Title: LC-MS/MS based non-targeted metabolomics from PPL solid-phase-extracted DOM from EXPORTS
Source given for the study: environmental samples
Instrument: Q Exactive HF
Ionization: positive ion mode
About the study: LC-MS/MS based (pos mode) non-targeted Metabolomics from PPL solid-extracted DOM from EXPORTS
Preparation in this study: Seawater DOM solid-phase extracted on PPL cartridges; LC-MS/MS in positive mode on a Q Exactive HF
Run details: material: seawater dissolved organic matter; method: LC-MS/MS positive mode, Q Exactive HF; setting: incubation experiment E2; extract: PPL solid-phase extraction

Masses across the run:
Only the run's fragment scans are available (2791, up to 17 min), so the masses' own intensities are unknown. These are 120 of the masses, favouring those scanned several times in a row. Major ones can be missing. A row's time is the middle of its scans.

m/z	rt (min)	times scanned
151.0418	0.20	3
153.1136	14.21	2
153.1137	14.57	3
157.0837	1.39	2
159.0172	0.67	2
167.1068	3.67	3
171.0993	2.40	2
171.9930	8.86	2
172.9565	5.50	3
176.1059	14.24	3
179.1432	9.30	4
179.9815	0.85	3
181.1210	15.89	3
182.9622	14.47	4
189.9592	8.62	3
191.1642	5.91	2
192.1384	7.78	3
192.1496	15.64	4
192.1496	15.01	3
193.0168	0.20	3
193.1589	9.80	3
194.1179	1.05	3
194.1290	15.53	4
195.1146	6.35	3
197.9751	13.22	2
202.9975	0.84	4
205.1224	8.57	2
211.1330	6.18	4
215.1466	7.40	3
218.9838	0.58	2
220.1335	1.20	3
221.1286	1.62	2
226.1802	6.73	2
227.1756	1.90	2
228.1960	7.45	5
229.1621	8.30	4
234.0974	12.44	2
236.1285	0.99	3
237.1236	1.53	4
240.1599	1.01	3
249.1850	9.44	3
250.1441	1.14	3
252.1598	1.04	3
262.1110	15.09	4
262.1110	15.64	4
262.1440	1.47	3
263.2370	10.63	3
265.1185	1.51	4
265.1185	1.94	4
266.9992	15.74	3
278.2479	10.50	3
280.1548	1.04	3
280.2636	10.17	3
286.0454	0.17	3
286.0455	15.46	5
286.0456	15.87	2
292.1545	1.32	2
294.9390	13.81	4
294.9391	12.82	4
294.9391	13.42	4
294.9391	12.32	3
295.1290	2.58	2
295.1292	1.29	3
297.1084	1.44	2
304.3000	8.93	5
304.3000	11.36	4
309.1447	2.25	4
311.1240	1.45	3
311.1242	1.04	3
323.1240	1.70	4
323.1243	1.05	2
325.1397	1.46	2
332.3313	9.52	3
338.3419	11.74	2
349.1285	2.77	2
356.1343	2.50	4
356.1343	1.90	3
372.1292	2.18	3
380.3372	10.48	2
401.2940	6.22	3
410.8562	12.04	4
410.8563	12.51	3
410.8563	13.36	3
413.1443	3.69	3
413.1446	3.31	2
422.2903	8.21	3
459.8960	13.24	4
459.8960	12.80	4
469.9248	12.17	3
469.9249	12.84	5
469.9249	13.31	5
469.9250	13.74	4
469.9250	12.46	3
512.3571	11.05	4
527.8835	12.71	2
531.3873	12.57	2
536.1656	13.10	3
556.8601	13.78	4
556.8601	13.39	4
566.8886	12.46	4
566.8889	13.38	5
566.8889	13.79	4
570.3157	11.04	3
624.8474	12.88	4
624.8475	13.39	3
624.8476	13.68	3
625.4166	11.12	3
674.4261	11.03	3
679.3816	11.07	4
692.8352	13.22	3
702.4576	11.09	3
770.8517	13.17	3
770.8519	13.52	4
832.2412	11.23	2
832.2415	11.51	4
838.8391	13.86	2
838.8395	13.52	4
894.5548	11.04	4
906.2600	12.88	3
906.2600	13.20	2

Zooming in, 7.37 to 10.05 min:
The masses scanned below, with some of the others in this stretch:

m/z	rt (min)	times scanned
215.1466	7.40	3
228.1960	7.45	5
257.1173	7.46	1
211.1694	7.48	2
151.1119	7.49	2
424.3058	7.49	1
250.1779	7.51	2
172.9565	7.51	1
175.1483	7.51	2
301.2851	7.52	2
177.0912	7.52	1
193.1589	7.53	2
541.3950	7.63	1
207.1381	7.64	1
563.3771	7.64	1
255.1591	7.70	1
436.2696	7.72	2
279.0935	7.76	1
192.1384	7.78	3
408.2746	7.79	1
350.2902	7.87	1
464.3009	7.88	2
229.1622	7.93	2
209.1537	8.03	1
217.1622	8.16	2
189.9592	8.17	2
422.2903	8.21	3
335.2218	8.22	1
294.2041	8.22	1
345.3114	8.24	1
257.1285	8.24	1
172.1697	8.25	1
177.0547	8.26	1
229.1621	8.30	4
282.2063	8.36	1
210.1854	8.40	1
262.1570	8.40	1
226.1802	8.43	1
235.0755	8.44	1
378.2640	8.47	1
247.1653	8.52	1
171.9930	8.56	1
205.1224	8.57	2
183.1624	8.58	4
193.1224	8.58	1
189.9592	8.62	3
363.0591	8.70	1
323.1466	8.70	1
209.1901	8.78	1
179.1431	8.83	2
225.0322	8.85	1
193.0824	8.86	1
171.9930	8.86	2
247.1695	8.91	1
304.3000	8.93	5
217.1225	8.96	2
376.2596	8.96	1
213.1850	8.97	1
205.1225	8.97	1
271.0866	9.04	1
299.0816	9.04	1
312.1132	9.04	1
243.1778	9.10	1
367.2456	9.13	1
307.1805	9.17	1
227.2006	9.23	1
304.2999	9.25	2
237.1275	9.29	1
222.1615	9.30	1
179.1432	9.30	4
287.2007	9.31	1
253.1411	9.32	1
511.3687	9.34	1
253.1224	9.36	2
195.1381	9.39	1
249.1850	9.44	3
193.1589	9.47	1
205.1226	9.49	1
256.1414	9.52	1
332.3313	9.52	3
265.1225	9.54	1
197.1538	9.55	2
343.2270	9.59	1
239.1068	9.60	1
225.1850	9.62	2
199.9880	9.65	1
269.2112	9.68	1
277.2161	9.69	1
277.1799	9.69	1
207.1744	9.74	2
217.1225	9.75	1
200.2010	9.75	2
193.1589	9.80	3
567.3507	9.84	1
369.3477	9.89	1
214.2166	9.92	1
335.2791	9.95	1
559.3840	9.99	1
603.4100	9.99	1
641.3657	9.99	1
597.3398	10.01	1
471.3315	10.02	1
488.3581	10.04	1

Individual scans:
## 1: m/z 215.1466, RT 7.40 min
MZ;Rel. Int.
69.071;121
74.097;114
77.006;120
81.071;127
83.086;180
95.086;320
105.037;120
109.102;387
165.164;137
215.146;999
Ion formula probably C12H23OS+. Confidence 0.82.
Annotated peaks: 69.071 = C5H9+; 77.006 = C2H5OS+; 81.071 = C6H9+; 83.086 = C6H11+; 95.086 = C7H11+; 105.037 = C4H9OS+; 109.102 = C8H13+; 165.164 = C12H21+; 215.146 = C12H23OS+ precursor

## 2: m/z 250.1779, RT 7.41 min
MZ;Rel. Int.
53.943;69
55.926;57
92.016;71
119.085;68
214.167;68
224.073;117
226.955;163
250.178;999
Composition C13H25NNaO2+; not identified further. Another ion of the same compound would help confirm this.

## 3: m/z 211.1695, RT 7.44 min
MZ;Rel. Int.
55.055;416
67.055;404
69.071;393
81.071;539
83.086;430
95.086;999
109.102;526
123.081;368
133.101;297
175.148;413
Likely the lipid FA 13:1;O (C13H24O3, [M+H-H2O]+). Confidence 0.73.
Annotated peaks: 55.055 = C4H7+; 67.055 = C5H7+; 69.071 = C5H9+; 81.071 = C6H9+; 83.086 = C6H11+; 95.086 = C7H11+; 109.102 = C8H13+; 123.081 = C8H11O+; 133.101 = C10H13+; 175.148 = C13H19+

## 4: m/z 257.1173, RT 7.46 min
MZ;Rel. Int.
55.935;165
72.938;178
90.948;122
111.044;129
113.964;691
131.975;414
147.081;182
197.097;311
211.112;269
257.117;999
Composition C16H17O3+; not identified further.

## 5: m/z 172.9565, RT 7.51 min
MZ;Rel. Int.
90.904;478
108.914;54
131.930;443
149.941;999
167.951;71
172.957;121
Reads as inorganic or metal-containing ion. Confidence 0.80.

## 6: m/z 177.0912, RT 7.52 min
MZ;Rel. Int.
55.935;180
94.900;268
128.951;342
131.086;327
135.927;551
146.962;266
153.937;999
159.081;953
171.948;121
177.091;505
Ion C11H13O2+, likely [M+H]+ of C11H12O2; structure open. Much of the strong signal is not assigned to this ion.

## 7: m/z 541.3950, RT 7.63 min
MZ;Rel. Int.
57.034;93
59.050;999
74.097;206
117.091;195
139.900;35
[M+H]+ of C27H56O10, probably PPG (9), CC(O)COC(C)COC(C)COC(C)COC(C)COC(C)COC(C)COC(C)COC(C)CO. Confidence 0.72.
Annotated peaks: 57.034 = C3H5O+; 59.050 = C3H7O+; 117.091 = C6H13O2+
Structure candidates for C27H56O10 [M+H]+, most likely first: PPG (9), CC(O)COC(C)COC(C)COC(C)COC(C)COC(C)COC(C)COC(C)COC(C)CO (0.72); something else (0.28)

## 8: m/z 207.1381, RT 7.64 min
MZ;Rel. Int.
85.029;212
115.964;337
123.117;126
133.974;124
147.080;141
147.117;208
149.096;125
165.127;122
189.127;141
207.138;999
Composition C13H19O2+; not identified further. Confidence 1.00.
Annotated peaks: 85.029 = C4H5O2+; 123.117 = C9H15+; 147.080 = C10H11O+; 147.117 = C11H15+; 149.096 = C10H13O+; 165.127 = C11H17O+; 207.138 = C13H19O2+ precursor

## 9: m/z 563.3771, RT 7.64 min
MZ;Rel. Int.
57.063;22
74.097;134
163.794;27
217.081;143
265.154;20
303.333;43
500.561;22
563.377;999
Appears at about the same time as scan 7, and together they fit one molecule, C27H56O10, as [M+H]+ there and [M+Na]+ here. That would make the ion C27H56NaO10+.

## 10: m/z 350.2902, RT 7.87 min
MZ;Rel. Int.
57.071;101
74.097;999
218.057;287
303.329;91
Ion C18H40NO5+, likely [M+H]+ of C18H39NO5; structure open. Confidence 0.72.
Annotated peaks: 57.071 = C4H9+; 74.097 = C4H12N+

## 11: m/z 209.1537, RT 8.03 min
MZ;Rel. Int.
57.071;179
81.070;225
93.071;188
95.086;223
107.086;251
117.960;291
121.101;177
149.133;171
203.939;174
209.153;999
Mass differences fit C2H4O2 to 149.133. Low-mass fragments fit 149.133 C11H17+, 121.101 C9H13+, 107.086 C8H11+, 95.086 C7H11+, 93.071 C7H9+, 81.070 C6H9+.

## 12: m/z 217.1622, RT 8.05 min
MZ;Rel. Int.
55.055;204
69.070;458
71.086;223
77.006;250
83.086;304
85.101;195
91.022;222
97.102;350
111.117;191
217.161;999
Ion formula probably C12H25OS+. Confidence 0.82.
Annotated peaks: 55.055 = C4H7+; 69.070 = C5H9+; 71.086 = C5H11+; 77.006 = C2H5OS+; 83.086 = C6H11+; 85.101 = C6H13+; 91.022 = C3H7OS+; 97.102 = C7H13+; 111.117 = C8H15+; 217.161 = C12H25OS+ precursor

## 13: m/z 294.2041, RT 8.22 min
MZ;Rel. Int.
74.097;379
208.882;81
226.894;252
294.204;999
Ion formula probably C15H29NNaO3+. Confidence 0.60.
Annotated peaks: 74.097 = C4H12N+; 294.204 = C15H29NNaO3+ precursor

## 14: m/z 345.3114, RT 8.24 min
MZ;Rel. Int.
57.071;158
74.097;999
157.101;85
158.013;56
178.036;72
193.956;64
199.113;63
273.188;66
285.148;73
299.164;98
Low-mass fragments fit 74.097 C4H12N+. Tentative formulas, best first: C19H41N2O3+, score 0.36.

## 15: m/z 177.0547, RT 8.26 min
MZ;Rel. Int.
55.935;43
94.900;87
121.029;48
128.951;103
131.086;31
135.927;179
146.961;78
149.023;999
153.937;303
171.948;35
[M+H-H2O]+ of C10H10O4; best candidate, uncertain: Monoethyl phthalate, CCOC(=O)c1ccccc1C(=O)O. Confidence 0.65.
Annotated peaks: 121.029 = C7H5O2+; 149.023 = C8H5O3+
Structure candidates for C10H10O4 [M+H-H2O]+, most likely first: Monoethyl phthalate, CCOC(=O)c1ccccc1C(=O)O (0.65); something else (0.35)

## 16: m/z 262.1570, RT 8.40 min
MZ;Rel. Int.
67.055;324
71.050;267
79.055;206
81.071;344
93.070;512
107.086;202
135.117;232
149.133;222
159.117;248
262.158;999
Low-mass fragments fit 159.117 C12H15+, 149.133 C11H17+, 135.117 C10H15+, 107.086 C8H11+, 93.070 C7H9+, 81.071 C6H9+, 79.055 C6H7+, 71.050 C4H7O+, 67.055 C5H7+.

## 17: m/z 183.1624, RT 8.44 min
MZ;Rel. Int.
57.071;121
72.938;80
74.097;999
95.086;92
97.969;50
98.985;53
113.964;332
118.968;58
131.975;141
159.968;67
Low-mass fragments fit 74.097 C4H12N+.

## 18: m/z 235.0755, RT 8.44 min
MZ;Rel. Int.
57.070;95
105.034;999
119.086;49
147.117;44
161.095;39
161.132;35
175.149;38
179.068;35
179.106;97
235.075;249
Ion formula probably C16H11O2+. A better scan would help confirm this. Confidence 0.78.
Annotated peaks: 105.034 = C7H5O+; 235.075 = C16H11O2+ precursor

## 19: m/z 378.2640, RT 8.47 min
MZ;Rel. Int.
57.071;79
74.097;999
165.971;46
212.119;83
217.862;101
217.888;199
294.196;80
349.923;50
Ion formula probably C22H36NO4+. A better scan would help confirm this. Confidence 0.77.
Annotated peaks: 57.071 = C4H9+; 74.097 = C4H12N+
Structure candidates for C22H35NO4 [M+H]+, most likely first: p-nitrophenyl palmitate, CCCCCCCCCCCCCCCC(=O)Oc1ccc([N+](=O)[O-])cc1 (0.15); 4-[11-(butylamino)-11-oxoundecoxy]benzoic acid, CCCCNC(=O)CCCCCCCCCCOc1ccc(C(=O)O)cc1 (0.03); something else (0.82)

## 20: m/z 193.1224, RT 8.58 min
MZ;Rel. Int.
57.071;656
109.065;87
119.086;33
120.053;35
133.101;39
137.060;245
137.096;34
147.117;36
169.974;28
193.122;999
Ion C12H17O2+, likely [M+H]+ of C12H16O2; structure open. Confidence 0.74.
Annotated peaks: 57.071 = C4H9+; 109.065 = C7H9O+; 119.086 = C9H11+; 133.101 = C10H13+; 137.060 = C8H9O2+; 137.096 = C9H13O+; 147.117 = C11H15+; 193.122 = C12H17O2+ precursor

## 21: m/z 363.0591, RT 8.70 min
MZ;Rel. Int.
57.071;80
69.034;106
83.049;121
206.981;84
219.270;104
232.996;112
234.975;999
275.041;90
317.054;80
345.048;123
Ion C18H20BrO3+, likely [M+H]+ of C18H19BrO3; structure open. Confidence 0.80.
Annotated peaks: 57.071 = C4H9+; 69.034 = C4H5O+; 83.049 = C5H7O+; 206.981 = C10H8Br+; 232.996 = C12H10Br+; 234.975 = C11H8BrO+; 317.054 = C17H18BrO+

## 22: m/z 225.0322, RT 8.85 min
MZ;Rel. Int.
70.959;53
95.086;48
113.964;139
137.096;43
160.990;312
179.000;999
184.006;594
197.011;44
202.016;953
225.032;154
Likely iron adduct ion: FeC8H13N2O2+. Confidence 0.86.

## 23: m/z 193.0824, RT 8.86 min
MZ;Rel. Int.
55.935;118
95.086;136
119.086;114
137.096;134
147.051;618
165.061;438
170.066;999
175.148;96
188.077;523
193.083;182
Low-mass fragments fit 95.086 C7H11+.

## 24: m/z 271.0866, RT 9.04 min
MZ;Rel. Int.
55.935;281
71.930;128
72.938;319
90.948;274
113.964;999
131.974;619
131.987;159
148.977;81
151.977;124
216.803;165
Likely iron adduct ion: FeC11H21NO3+. Confidence 0.87.

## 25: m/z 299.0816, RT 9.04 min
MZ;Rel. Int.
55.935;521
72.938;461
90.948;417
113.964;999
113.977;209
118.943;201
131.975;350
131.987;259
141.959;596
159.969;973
Reads as inorganic or metal-containing ion. Confidence 0.80.

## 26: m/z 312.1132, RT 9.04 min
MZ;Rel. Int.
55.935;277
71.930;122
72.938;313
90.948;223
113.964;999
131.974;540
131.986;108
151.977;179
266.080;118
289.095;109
Likely iron adduct ion: FeC13H24N2O3+. Confidence 0.79.

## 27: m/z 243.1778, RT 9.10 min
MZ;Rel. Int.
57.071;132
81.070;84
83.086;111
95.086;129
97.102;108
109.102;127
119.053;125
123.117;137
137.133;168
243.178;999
Low-mass fragments fit 137.133 C10H17+, 123.117 C9H15+, 109.102 C8H13+, 97.102 C7H13+, 95.086 C7H11+, 83.086 C6H11+, 81.070 C6H9+.

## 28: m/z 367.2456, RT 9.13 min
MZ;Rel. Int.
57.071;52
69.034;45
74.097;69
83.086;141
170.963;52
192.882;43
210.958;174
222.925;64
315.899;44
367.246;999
Ion formula probably C19H36NaO5+. Another ion of the same compound would help confirm this.

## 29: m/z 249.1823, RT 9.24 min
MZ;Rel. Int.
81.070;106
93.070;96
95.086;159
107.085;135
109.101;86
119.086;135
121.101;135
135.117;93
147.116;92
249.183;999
Ion C14H26NaO2+, likely [M+Na]+ of C14H26O2; structure open. Another ion of the same compound would help confirm this. Confidence 0.89.
Annotated peaks: 81.070 = C6H9+; 93.070 = C7H9+; 95.086 = C7H11+; 107.085 = C8H11+; 109.101 = C8H13+; 119.086 = C9H11+; 121.101 = C9H13+; 135.117 = C10H15+; 147.116 = C11H15+; 249.183 = C14H26NaO2+ precursor

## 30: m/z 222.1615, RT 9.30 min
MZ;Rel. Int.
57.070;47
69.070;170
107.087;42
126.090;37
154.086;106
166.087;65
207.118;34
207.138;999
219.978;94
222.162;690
Low-mass fragments fit 69.070 C5H9+.

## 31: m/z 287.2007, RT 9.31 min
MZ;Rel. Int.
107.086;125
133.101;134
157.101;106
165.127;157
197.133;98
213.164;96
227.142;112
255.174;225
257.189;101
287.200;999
Composition C19H27O2+; not identified further. Confidence 1.00.
Annotated peaks: 107.086 = C8H11+; 133.101 = C10H13+; 157.101 = C12H13+; 165.127 = C11H17O+; 197.133 = C15H17+; 213.164 = C16H21+; 287.200 = C19H27O2+ precursor

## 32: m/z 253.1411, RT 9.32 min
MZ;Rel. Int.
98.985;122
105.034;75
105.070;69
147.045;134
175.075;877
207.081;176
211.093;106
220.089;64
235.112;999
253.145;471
Ion formula probably C12H22NaO4+. The call may need more than this one scan. Much of the strong signal is not assigned to this ion.

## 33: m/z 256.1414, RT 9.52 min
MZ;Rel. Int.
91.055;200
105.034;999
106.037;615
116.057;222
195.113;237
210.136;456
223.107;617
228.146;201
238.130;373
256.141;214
Composition C17H19O2+; not identified further. What was isolated is the M+1 isotope of that ion.

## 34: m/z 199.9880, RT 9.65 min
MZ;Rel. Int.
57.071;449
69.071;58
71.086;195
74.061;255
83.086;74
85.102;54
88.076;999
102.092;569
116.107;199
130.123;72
Reads as inorganic or metal-containing ion. A better scan would help confirm this. Confidence 0.78.

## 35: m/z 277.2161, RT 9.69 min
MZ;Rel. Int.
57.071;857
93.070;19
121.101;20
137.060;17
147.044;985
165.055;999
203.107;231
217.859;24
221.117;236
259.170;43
Composition C18H29O2+; not identified further.

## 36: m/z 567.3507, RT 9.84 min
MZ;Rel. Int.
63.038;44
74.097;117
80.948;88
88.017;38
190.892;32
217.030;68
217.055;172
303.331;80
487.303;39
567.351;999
Composition C29H52NaO9+; not identified further. Another ion of the same compound would help confirm this.

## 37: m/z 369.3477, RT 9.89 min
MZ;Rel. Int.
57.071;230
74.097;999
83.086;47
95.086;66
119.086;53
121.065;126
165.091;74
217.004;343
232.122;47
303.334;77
Ion formula probably C22H45N2O2+. Confidence 0.68.
Annotated peaks: 57.071 = C4H9+; 74.097 = C4H12N+; 83.086 = C6H11+; 95.086 = C7H11+; 119.086 = C9H11+; 121.065 = C8H9O+; 165.091 = C10H13O2+

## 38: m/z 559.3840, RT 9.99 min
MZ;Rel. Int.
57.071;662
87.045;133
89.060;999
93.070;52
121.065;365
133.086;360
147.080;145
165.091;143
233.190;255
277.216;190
[M+H]+ of C30H54O9, probably Anapoe-X-114, CC(C)(C)CC(C)(C)c1ccc(OCCOCCOCCOCCOCCOCCOCCOCCO)cc1. Confidence 0.70.
Annotated peaks: 57.071 = C4H9+; 87.045 = C4H7O2+; 89.060 = C4H9O2+; 93.070 = C7H9+; 121.065 = C8H9O+; 133.086 = C6H13O3+; 147.080 = C10H11O+; 165.091 = C10H13O2+; 233.190 = C16H25O+; 277.216 = C18H29O2+
Structure candidates for C30H54O9 [M+H]+, most likely first: Anapoe-X-114, CC(C)(C)CC(C)(C)c1ccc(OCCOCCOCCOCCOCCOCCOCCOCCO)cc1 (0.70); something else (0.30)

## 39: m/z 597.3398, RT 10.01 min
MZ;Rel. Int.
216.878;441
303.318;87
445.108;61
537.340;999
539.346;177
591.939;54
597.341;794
Elutes with scan 38, and the two masses fit one molecule, C30H54O9, as [M+H]+ there and [M+K]+ here. So this ion is probably C30H54KO9+.

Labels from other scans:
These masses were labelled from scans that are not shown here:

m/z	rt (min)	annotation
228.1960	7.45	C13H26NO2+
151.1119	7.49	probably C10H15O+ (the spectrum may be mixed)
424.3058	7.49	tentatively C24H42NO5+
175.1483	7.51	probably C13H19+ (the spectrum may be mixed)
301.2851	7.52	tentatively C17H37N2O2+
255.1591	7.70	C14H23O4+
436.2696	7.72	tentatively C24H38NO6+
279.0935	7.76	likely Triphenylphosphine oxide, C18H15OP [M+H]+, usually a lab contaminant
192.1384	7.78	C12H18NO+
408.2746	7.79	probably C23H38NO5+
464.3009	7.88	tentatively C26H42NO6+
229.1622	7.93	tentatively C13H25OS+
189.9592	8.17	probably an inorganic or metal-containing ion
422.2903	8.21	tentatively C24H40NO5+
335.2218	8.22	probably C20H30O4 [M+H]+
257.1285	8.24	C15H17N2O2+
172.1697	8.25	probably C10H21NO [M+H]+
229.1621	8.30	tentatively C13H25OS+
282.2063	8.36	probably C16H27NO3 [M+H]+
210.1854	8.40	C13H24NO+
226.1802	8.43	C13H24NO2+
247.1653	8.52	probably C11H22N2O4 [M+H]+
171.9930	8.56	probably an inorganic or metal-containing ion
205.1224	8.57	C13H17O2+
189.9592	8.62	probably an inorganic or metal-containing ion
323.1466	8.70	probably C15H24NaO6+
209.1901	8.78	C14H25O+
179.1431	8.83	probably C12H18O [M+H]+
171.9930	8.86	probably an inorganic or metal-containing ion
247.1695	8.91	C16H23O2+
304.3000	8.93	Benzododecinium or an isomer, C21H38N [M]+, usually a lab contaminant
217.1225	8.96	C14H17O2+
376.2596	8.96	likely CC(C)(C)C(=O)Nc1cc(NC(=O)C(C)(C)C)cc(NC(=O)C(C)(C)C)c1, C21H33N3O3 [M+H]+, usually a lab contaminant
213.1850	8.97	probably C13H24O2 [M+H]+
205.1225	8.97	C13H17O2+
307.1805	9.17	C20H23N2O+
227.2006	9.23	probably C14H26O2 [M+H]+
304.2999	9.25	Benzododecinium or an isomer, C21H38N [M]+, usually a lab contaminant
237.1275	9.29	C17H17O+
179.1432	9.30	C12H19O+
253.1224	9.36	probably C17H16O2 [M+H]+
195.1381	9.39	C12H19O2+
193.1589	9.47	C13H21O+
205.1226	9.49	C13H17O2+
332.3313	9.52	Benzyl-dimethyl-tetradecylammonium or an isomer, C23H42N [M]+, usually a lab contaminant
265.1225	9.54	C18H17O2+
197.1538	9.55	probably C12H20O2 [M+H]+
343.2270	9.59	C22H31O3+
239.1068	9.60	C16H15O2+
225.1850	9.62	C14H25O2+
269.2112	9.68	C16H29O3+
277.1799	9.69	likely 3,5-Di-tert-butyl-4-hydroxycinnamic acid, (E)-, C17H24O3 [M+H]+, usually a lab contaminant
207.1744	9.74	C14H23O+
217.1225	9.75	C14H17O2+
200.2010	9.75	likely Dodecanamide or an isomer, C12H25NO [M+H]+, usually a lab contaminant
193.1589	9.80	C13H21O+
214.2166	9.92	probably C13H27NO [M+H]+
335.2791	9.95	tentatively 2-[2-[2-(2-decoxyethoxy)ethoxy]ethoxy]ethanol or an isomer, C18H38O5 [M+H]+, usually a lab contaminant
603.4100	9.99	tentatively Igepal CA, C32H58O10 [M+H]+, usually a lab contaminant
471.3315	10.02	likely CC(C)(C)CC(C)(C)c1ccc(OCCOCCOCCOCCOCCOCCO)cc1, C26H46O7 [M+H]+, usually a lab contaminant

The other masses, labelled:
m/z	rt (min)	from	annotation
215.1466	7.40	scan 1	tentatively C12H23OS+
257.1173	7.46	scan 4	probably C16H17O3+
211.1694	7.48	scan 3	likely FA 13:1;O, C13H24O3 [M+H-H2O]+
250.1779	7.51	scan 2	probably C13H25NNaO2+
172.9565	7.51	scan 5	probably an inorganic or metal-containing ion
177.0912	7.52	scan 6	probably C11H12O2 [M+H]+ (the spectrum may be mixed)
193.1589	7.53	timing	probably [M+H-2H2O]+ of the molecule that gives 211.1694 (likely FA 13:1;O)
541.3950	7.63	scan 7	likely PPG (9), C27H56O10 [M+H]+, usually a lab contaminant
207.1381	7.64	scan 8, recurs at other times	C13H19O2+ (perhaps background, or a peak's tail)
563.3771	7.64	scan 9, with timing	probably [M+Na]+ of the molecule that gives 541.3950 (likely PPG (9)), usually a lab contaminant
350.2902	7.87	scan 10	probably C18H39NO5 [M+H]+
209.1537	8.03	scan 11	not assigned
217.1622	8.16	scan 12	tentatively C12H25OS+
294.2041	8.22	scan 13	tentatively C15H29NNaO3+
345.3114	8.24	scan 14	not assigned
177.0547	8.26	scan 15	tentatively Monoethyl phthalate, C10H10O4 [M+H-H2O]+, usually a lab contaminant
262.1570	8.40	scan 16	not assigned
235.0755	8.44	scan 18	tentatively C16H11O2+
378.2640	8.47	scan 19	tentatively C22H36NO4+
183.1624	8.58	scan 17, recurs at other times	not assigned (perhaps background, or a peak's tail)
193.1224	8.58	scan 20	probably C12H16O2 [M+H]+
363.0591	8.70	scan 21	probably C18H19BrO3 [M+H]+
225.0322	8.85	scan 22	probably an iron adduct ion
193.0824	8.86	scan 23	not assigned
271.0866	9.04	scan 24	probably an iron adduct ion
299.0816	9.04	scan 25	probably an inorganic or metal-containing ion
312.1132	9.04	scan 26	probably an iron adduct ion
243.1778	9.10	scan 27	not assigned
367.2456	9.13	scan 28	tentatively C19H36NaO5+
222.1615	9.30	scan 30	not assigned
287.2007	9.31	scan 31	C19H27O2+
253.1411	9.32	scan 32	tentatively C12H22NaO4+ (the spectrum may be mixed)
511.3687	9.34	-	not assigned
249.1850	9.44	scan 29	probably C14H26O2 [M+Na]+
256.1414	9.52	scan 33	perhaps an isotope peak of C17H19O2+
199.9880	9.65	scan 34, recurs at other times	probably an inorganic or metal-containing ion (perhaps background, or a peak's tail)
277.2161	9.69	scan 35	probably C18H29O2+
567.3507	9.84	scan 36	probably C29H52NaO9+
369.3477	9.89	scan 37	tentatively C22H45N2O2+
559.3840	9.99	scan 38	likely Anapoe-X-114, C30H54O9 [M+H]+, usually a lab contaminant
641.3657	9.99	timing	probably [M+K]+ of the molecule that gives 603.4100 (tentatively Igepal CA), usually a lab contaminant
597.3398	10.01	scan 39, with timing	probably [M+K]+ of the molecule that gives 559.3840 (likely Anapoe-X-114), usually a lab contaminant
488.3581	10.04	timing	probably [M+NH4]+ of the molecule that gives 471.3315 (C26H46O7), usually a lab contaminant

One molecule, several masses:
- At 7.48 min, 2 masses probably come from one molecule, likely FA 13:1;O (C13H24O3): 211.1694 [M+H-H2O]+ and 193.1589 [M+H-2H2O]+.
- At 7.63 min, 2 masses probably come from one molecule, likely PPG (9) (C27H56O10), usually a lab contaminant: 541.3950 [M+H]+ and 563.3771 [M+Na]+.
- At 9.99 min, 2 masses probably come from one molecule, likely Anapoe-X-114 (C30H54O9), usually a lab contaminant: 559.3840 [M+H]+ and 597.3398 [M+K]+.
- At 9.99 min, 2 masses probably come from one molecule, tentatively Igepal CA (C32H58O10), usually a lab contaminant: 603.4100 [M+H]+ and 641.3657 [M+K]+.
- At 10.02 min, 2 masses probably come from one molecule, likely CC(C)(C)CC(C)(C)c1ccc(OCCOCCOCCOCCOCCOCCO)cc1 (C26H46O7), usually a lab contaminant: 471.3315 [M+H]+ and 488.3581 [M+NH4]+.